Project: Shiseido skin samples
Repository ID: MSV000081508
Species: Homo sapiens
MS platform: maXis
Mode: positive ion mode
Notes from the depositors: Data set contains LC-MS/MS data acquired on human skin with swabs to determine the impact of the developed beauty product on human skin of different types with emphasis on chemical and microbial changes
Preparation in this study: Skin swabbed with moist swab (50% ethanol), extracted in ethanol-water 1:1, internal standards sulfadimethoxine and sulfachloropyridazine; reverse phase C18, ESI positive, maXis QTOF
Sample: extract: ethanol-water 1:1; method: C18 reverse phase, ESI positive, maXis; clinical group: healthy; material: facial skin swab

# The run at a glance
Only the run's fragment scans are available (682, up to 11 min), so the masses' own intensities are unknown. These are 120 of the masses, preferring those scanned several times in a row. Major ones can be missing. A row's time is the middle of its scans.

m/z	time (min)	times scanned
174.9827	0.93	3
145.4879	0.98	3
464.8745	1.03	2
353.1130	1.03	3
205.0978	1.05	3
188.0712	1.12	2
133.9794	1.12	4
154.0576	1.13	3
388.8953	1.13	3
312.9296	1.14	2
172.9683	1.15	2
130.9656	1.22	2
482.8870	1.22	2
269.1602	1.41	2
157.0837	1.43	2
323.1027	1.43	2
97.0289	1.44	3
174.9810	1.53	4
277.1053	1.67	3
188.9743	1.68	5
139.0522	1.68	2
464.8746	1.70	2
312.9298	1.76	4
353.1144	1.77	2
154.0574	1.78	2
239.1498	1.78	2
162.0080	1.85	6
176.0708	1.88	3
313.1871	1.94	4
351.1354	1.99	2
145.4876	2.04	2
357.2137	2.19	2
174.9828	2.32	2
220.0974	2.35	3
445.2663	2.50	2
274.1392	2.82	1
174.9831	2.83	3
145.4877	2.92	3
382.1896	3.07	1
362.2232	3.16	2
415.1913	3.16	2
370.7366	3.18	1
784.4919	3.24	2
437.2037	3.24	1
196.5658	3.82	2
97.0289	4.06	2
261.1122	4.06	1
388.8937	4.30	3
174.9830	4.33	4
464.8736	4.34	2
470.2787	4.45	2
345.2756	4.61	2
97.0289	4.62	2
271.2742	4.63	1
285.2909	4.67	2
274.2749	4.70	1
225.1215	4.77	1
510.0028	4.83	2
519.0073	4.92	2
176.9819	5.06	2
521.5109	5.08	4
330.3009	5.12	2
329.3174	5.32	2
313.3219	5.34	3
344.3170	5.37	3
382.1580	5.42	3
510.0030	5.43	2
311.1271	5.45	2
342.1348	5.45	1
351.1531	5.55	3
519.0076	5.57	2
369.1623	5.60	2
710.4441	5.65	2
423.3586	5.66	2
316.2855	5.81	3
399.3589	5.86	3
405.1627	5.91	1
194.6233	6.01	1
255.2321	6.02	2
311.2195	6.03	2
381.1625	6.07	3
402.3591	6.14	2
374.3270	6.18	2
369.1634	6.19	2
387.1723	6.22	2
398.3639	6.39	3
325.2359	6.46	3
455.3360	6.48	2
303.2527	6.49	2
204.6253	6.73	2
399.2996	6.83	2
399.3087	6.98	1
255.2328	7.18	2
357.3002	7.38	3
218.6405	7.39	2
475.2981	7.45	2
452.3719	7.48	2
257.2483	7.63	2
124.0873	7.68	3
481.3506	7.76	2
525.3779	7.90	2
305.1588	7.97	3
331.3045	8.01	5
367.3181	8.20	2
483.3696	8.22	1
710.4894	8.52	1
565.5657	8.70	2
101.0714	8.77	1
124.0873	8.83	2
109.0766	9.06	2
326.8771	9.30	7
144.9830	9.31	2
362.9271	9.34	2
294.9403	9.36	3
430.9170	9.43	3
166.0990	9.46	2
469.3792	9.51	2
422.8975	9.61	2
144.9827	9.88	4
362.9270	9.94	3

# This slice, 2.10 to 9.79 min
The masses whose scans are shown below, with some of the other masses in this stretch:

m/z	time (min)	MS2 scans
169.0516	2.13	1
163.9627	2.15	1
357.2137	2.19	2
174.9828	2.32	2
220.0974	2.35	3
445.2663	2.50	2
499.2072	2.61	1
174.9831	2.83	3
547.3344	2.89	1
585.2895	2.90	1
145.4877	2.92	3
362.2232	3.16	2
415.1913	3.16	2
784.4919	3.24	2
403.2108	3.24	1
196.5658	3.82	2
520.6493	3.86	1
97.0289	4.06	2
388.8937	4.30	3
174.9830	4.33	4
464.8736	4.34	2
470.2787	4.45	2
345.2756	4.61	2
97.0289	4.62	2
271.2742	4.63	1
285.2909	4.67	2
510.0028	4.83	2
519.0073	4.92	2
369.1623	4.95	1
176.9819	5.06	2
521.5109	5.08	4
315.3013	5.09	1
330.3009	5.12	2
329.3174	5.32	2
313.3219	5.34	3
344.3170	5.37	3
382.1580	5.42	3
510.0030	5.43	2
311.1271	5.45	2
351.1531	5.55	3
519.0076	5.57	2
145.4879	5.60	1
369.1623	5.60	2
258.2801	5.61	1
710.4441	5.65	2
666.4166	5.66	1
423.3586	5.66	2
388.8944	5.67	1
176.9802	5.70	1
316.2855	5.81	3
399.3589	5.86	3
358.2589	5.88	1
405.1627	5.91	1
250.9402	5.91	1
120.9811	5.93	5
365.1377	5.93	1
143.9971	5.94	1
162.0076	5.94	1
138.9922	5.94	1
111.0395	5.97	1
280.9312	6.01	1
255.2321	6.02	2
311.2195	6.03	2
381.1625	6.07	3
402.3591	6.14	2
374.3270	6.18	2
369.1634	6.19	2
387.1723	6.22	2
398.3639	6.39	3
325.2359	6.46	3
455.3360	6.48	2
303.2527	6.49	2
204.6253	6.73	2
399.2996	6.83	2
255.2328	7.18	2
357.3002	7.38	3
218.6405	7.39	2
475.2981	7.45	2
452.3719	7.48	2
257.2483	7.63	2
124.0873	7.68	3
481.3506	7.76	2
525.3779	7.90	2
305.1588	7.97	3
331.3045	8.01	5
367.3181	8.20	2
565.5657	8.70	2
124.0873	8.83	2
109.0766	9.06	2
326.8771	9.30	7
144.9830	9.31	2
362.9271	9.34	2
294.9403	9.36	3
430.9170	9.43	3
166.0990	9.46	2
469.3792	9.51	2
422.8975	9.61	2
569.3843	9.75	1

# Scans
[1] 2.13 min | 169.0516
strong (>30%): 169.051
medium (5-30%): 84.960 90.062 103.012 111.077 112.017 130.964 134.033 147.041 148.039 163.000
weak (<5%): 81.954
Best ion formula, uncertain: C8H9O4+. This scan alone may not settle the call.

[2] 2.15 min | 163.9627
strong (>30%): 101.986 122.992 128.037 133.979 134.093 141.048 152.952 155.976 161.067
Reads as inorganic or metal-containing ion. This scan alone may not settle the call.

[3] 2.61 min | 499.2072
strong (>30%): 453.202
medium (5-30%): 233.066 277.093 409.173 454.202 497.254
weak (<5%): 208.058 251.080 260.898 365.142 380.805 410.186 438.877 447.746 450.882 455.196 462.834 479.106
Neutral losses: CH2O2 to 453.202. Ranked ion formulas (unconfirmed): C26H31N2O8+ 0.57. The first would be C26H30N2O8 as [M+H]+. If C26H31N2O8+: peaks explained: 453.202 C25H29N2O6+, 277.093 C11H17O8+, 233.066 C9H13O7+. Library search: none.

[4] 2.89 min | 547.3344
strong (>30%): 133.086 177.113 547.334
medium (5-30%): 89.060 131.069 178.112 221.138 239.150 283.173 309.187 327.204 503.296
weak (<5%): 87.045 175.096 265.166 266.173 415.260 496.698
[M+H]+ of C24H50O13; best candidate, uncertain: dodecaethylene glycol, OCCOCCOCCOCCOCCOCCOCCOCCOCCOCCOCCOCCO.
Chance of each structure for C24H50O13 [M+H]+: dodecaethylene glycol, OCCOCCOCCOCCOCCOCCOCCOCCOCCOCCOCCOCCO, p=0.67; not listed, p=0.33
Assigned peaks: 547.334 precursor; 327.204 C14H31O8+; 265.166 C12H25O6+; 239.150 C10H23O6+; 221.138 C10H21O5+; 177.113 C8H17O4+; 175.096 C8H15O4+; 133.086 C6H13O3+; 131.069 C6H11O3+; 89.060 C4H9O2+; 87.045 C4H7O2+

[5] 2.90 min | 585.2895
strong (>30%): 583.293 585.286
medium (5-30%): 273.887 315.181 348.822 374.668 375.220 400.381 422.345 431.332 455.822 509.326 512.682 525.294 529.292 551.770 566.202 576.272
Comes out with scan 4, and the two masses fit one molecule, C24H50O13, as [M+H]+ there and [M+K]+ here. So this ion is probably C24H50KO13+.

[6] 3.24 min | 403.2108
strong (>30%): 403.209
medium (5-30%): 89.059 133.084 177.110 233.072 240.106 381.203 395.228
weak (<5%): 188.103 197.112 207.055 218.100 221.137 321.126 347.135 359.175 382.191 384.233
No confident formula. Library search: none.

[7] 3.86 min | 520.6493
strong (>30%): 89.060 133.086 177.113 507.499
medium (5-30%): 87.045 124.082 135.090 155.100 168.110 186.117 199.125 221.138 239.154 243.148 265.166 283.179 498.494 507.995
No confident formula. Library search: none.

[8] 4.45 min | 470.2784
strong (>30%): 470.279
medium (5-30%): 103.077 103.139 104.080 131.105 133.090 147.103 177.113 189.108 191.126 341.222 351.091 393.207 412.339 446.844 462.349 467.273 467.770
No confident formula. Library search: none.

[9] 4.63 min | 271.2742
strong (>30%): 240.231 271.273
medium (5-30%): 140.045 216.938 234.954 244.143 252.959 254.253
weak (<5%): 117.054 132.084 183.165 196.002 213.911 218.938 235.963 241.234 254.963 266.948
Best ion formula, uncertain: C16H35N2O+. This scan alone may not settle the call.

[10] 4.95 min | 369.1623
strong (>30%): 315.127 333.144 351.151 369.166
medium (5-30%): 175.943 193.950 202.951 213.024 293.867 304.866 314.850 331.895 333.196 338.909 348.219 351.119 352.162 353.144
Neutral losses: H2O to 351.151, 2 H2O to 333.144. Ranked ion formulas (unconfirmed): C15H26N2NaO7+ 0.38; C21H25N2O2S+ 0.26. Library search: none.

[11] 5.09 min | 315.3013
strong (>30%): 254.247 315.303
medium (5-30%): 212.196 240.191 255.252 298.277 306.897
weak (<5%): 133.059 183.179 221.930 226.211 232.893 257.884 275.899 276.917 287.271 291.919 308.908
Best ion formula, uncertain: C18H39N2O2+. This scan alone may not settle the call.
Assigned peaks: 315.303 precursor; 298.277 C18H36NO2+ loss of NH3; 254.247 C16H32NO+ loss of C2H7NO

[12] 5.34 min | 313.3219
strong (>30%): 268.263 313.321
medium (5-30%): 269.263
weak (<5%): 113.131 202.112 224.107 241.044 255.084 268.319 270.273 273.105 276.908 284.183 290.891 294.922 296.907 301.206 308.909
Best ion formula, uncertain: C19H41N2O+. This scan alone may not settle the call.
Chance of each structure for C19H40N2O [M+H]+: N-[3-(dimethylamino)propyl]tetradecanamide, CCCCCCCCCCCCCC(=O)NCCCN(C)C, p=0.12; N-[2-(dimethylamino)ethyl]pentadecanamide, CCCCCCCCCCCCCCC(=O)NCCN(C)C, p=0.06; not listed, p=0.82
Assigned peaks: 313.321 precursor; 268.263 C17H34NO+ loss of C2H7N; 113.131 C8H17+

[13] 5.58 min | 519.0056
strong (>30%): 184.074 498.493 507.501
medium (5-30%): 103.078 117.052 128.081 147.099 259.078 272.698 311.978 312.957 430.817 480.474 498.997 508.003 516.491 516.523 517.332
Neutral losses: HF to 498.997. No confident formula. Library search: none.

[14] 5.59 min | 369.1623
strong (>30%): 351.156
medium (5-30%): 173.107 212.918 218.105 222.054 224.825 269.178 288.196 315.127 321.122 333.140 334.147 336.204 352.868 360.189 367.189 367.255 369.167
Neutral losses: 2 H2O to 333.140. Ranked ion formulas (unconfirmed): C21H25N2O2S+ 0.09. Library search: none.

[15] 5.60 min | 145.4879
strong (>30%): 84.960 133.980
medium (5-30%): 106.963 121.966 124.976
Reads as inorganic or metal-containing ion. This scan alone may not settle the call.

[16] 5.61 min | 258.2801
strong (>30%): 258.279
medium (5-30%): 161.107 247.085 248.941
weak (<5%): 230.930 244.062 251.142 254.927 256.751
Best ion formula, uncertain: C16H36NO+. This scan alone may not settle the call.

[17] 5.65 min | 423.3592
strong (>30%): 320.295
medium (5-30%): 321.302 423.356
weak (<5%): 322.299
[M+H]+ of C25H46N2O3; a weak lead is CCCCCC=CCC=CCCCCCCCC(=O)NCCC[N+](C)(C)CC(=O)[O-] or something close to it.
Assigned peaks: 423.356 precursor; 320.295 C21H38NO+

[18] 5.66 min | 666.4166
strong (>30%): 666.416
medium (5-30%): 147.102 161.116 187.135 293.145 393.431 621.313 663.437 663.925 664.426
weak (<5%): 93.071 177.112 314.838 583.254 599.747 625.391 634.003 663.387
No confident formula. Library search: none.

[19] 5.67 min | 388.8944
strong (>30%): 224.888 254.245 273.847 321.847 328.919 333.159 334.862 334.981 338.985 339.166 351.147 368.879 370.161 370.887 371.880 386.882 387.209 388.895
Neutral losses: H2O to 370.887, 3 H2O to 334.862. No confident formula. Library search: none.

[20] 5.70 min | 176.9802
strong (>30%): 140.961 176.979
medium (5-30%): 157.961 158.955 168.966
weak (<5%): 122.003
Reads as inorganic or metal-containing ion. This scan alone may not settle the call.

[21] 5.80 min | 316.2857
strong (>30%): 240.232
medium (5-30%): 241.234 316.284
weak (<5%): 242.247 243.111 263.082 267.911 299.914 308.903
Best ion formula, uncertain: C18H38NO3+. This scan alone may not settle the call.
Chance of each structure for C18H37NO3 [M+H]+: N,N-bis(2-hydroxyethyl)tetradecanamide, CCCCCCCCCCCCCC(=O)N(CCO)CCO, p=0.21; not listed, p=0.79
Assigned peaks: 316.284 precursor; 240.232 C15H30NO+ loss of C3H8O2

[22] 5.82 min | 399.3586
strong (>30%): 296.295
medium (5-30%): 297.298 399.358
Likely pendecamaine, CCCCCCCCCCCCCCCC(=O)NCCC[N+](C)(C)CC(=O)[O-] or a close isomer (C23H46N2O3, [M+H]+).
Assigned peaks: 399.358 precursor; 296.295 C19H38NO+

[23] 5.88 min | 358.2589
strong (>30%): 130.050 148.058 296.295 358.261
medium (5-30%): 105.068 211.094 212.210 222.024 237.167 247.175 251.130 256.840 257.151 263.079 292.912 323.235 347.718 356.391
[M+H]+ of C19H35NO5; a weak lead is 2-(tetradecanoylamino)pentanedioic acid, CCCCCCCCCCCCCC(=O)NC(CCC(=O)O)C(=O)O or something close to it.

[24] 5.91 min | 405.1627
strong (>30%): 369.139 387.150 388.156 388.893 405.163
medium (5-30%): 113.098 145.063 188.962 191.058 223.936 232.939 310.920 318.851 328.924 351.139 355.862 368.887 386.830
Neutral losses: H2O to 387.150, 2 H2O to 369.139. Ranked ion formulas (unconfirmed): C15H25N4O9+ 0.26. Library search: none.

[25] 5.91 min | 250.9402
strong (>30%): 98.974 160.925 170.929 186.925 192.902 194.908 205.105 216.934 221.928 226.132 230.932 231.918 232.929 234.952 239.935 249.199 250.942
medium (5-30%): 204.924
Neutral losses: H2O to 232.929, HF to 230.932, CH2O2 + H2O to 186.925. No confident formula. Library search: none.

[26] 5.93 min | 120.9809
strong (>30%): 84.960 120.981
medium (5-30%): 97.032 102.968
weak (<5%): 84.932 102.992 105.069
Likely calcium adduct ion: CaCH5O4+. This scan alone may not settle the call.

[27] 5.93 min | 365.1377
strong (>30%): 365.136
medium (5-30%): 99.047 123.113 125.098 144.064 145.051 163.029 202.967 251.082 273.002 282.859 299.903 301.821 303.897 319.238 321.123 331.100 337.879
Composition C20H22NaO5+; not identified further. Another ion of the same compound would help confirm this.

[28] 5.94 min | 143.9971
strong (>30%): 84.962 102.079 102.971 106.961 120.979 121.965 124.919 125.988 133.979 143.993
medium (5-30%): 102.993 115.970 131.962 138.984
Reads as inorganic or metal-containing ion. This scan alone may not settle the call.

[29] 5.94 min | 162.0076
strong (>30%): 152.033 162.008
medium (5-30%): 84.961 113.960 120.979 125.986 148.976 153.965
Reads as inorganic or metal-containing ion. This scan alone may not settle the call.

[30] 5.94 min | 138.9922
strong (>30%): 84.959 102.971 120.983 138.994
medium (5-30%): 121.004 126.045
Likely calcium adduct ion: CaCH7O5+.

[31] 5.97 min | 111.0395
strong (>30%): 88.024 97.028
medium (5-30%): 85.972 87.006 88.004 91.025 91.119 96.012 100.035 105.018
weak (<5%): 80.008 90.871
No confident formula. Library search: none.

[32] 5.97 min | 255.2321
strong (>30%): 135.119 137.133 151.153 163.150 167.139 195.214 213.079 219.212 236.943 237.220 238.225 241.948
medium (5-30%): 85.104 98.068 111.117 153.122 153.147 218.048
Composition C16H31O2+; not identified further. Much of the strong signal is not assigned to this ion.

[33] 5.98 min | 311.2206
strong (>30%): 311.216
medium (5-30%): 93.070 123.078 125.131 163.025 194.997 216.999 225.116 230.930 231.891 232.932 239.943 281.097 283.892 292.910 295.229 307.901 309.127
Composition C16H32NaO4+; not identified further. Another ion of the same compound would help confirm this. Much of the strong signal is not assigned to this ion.

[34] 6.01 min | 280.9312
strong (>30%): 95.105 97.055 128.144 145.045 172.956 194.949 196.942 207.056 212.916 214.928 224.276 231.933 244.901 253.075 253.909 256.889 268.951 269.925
No confident formula. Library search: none.

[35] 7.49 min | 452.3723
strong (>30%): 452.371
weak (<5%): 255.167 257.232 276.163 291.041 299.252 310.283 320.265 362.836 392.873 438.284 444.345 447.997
Best ion formula, uncertain: C25H51NNaO4+. Another ion of the same compound would help confirm this.

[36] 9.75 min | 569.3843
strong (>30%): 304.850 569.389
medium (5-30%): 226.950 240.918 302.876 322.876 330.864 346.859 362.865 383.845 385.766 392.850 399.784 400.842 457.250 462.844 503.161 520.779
Composition C33H54NaO6+; not identified further. Another ion of the same compound would help confirm this. Much of the strong signal is not assigned to this ion.

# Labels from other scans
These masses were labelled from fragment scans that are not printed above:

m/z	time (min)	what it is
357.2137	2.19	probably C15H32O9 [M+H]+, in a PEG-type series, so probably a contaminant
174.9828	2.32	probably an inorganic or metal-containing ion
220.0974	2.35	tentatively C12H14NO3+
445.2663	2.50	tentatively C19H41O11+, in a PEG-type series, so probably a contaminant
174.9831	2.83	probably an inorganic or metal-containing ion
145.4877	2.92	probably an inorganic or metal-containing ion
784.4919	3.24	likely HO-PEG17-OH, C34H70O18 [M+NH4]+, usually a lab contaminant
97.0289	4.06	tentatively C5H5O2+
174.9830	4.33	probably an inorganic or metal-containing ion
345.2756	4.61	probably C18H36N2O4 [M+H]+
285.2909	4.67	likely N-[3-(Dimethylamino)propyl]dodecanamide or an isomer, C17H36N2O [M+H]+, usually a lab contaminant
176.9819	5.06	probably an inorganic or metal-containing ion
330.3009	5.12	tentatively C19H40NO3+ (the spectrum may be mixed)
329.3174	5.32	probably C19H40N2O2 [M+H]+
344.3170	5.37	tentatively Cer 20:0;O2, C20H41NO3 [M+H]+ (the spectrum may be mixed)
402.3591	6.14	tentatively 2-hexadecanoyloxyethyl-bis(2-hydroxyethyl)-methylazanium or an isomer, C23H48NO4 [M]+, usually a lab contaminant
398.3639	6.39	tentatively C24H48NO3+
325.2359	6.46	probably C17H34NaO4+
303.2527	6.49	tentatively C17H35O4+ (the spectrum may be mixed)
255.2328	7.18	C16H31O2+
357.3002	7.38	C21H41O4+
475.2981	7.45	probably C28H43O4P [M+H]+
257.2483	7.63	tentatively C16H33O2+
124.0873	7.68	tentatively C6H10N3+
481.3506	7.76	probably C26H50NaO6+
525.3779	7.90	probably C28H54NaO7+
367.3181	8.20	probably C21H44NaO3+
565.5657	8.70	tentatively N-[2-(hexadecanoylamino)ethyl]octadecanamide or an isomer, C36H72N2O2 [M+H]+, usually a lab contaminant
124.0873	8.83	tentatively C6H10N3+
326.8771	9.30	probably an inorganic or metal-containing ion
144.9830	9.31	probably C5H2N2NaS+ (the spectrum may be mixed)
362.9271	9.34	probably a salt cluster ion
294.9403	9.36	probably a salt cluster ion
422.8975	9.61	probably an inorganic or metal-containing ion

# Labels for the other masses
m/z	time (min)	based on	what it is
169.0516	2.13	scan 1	tentatively C8H9O4+
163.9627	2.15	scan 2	probably an inorganic or metal-containing ion
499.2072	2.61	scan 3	unknown
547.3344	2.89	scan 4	tentatively dodecaethylene glycol, C24H50O13 [M+H]+, usually a lab contaminant
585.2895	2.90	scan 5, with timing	probably [M+K]+ of the molecule that gives 547.3344 (tentatively dodecaethylene glycol), usually a lab contaminant
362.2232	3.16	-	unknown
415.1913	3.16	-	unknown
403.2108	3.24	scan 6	unknown
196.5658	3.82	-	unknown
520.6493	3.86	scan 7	unknown
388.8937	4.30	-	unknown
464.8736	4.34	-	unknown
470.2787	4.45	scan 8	unknown
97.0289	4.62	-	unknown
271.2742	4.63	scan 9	tentatively C16H35N2O+
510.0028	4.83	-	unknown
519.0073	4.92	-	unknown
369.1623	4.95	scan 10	unknown
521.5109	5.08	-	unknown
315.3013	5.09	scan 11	tentatively C18H39N2O2+
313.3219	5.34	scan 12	tentatively C19H41N2O+
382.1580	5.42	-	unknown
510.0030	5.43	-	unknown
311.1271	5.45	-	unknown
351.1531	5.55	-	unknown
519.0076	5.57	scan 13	unknown
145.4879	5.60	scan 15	probably an inorganic or metal-containing ion
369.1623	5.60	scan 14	unknown
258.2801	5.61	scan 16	tentatively C16H36NO+
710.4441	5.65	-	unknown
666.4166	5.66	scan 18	unknown
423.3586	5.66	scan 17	tentatively CCCCCC=CCC=CCCCCCCCC(=O)NCCC[N+](C)(C)CC(=O)[O-] or an isomer, C25H46N2O3 [M+H]+
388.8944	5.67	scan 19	unknown
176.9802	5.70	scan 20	probably an inorganic or metal-containing ion
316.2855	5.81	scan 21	tentatively C18H38NO3+
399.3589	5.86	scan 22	likely pendecamaine or an isomer, C23H46N2O3 [M+H]+, usually a lab contaminant
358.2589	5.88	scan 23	tentatively 2-(tetradecanoylamino)pentanedioic acid or an isomer, C19H35NO5 [M+H]+
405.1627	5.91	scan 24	unknown
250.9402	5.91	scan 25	unknown
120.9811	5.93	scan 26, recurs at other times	probably a calcium adduct ion (perhaps background, or a peak's tail)
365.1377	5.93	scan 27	probably C20H22NaO5+
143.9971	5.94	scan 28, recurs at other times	probably an inorganic or metal-containing ion (perhaps background, or a peak's tail)
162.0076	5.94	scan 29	probably an inorganic or metal-containing ion
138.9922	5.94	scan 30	probably a calcium adduct ion
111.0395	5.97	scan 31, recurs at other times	unknown (perhaps background, or a peak's tail)
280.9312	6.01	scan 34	unknown
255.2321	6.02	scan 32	probably C16H31O2+ (the spectrum may be mixed)
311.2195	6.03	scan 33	probably C16H32NaO4+ (the spectrum may be mixed)
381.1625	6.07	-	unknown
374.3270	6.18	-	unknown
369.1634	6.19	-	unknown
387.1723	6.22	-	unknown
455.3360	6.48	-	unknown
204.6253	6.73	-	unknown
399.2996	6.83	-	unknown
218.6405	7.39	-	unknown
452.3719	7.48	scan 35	tentatively C25H51NNaO4+
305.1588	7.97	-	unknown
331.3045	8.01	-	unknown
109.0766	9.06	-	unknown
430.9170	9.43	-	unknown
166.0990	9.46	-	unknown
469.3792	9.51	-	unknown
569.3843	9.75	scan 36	probably C33H54NaO6+ (the spectrum may be mixed)

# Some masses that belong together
- At 2.89 min, 2 masses probably come from one molecule, tentatively dodecaethylene glycol (C24H50O13), usually a lab contaminant: 547.3344 [M+H]+ and 585.2895 [M+K]+.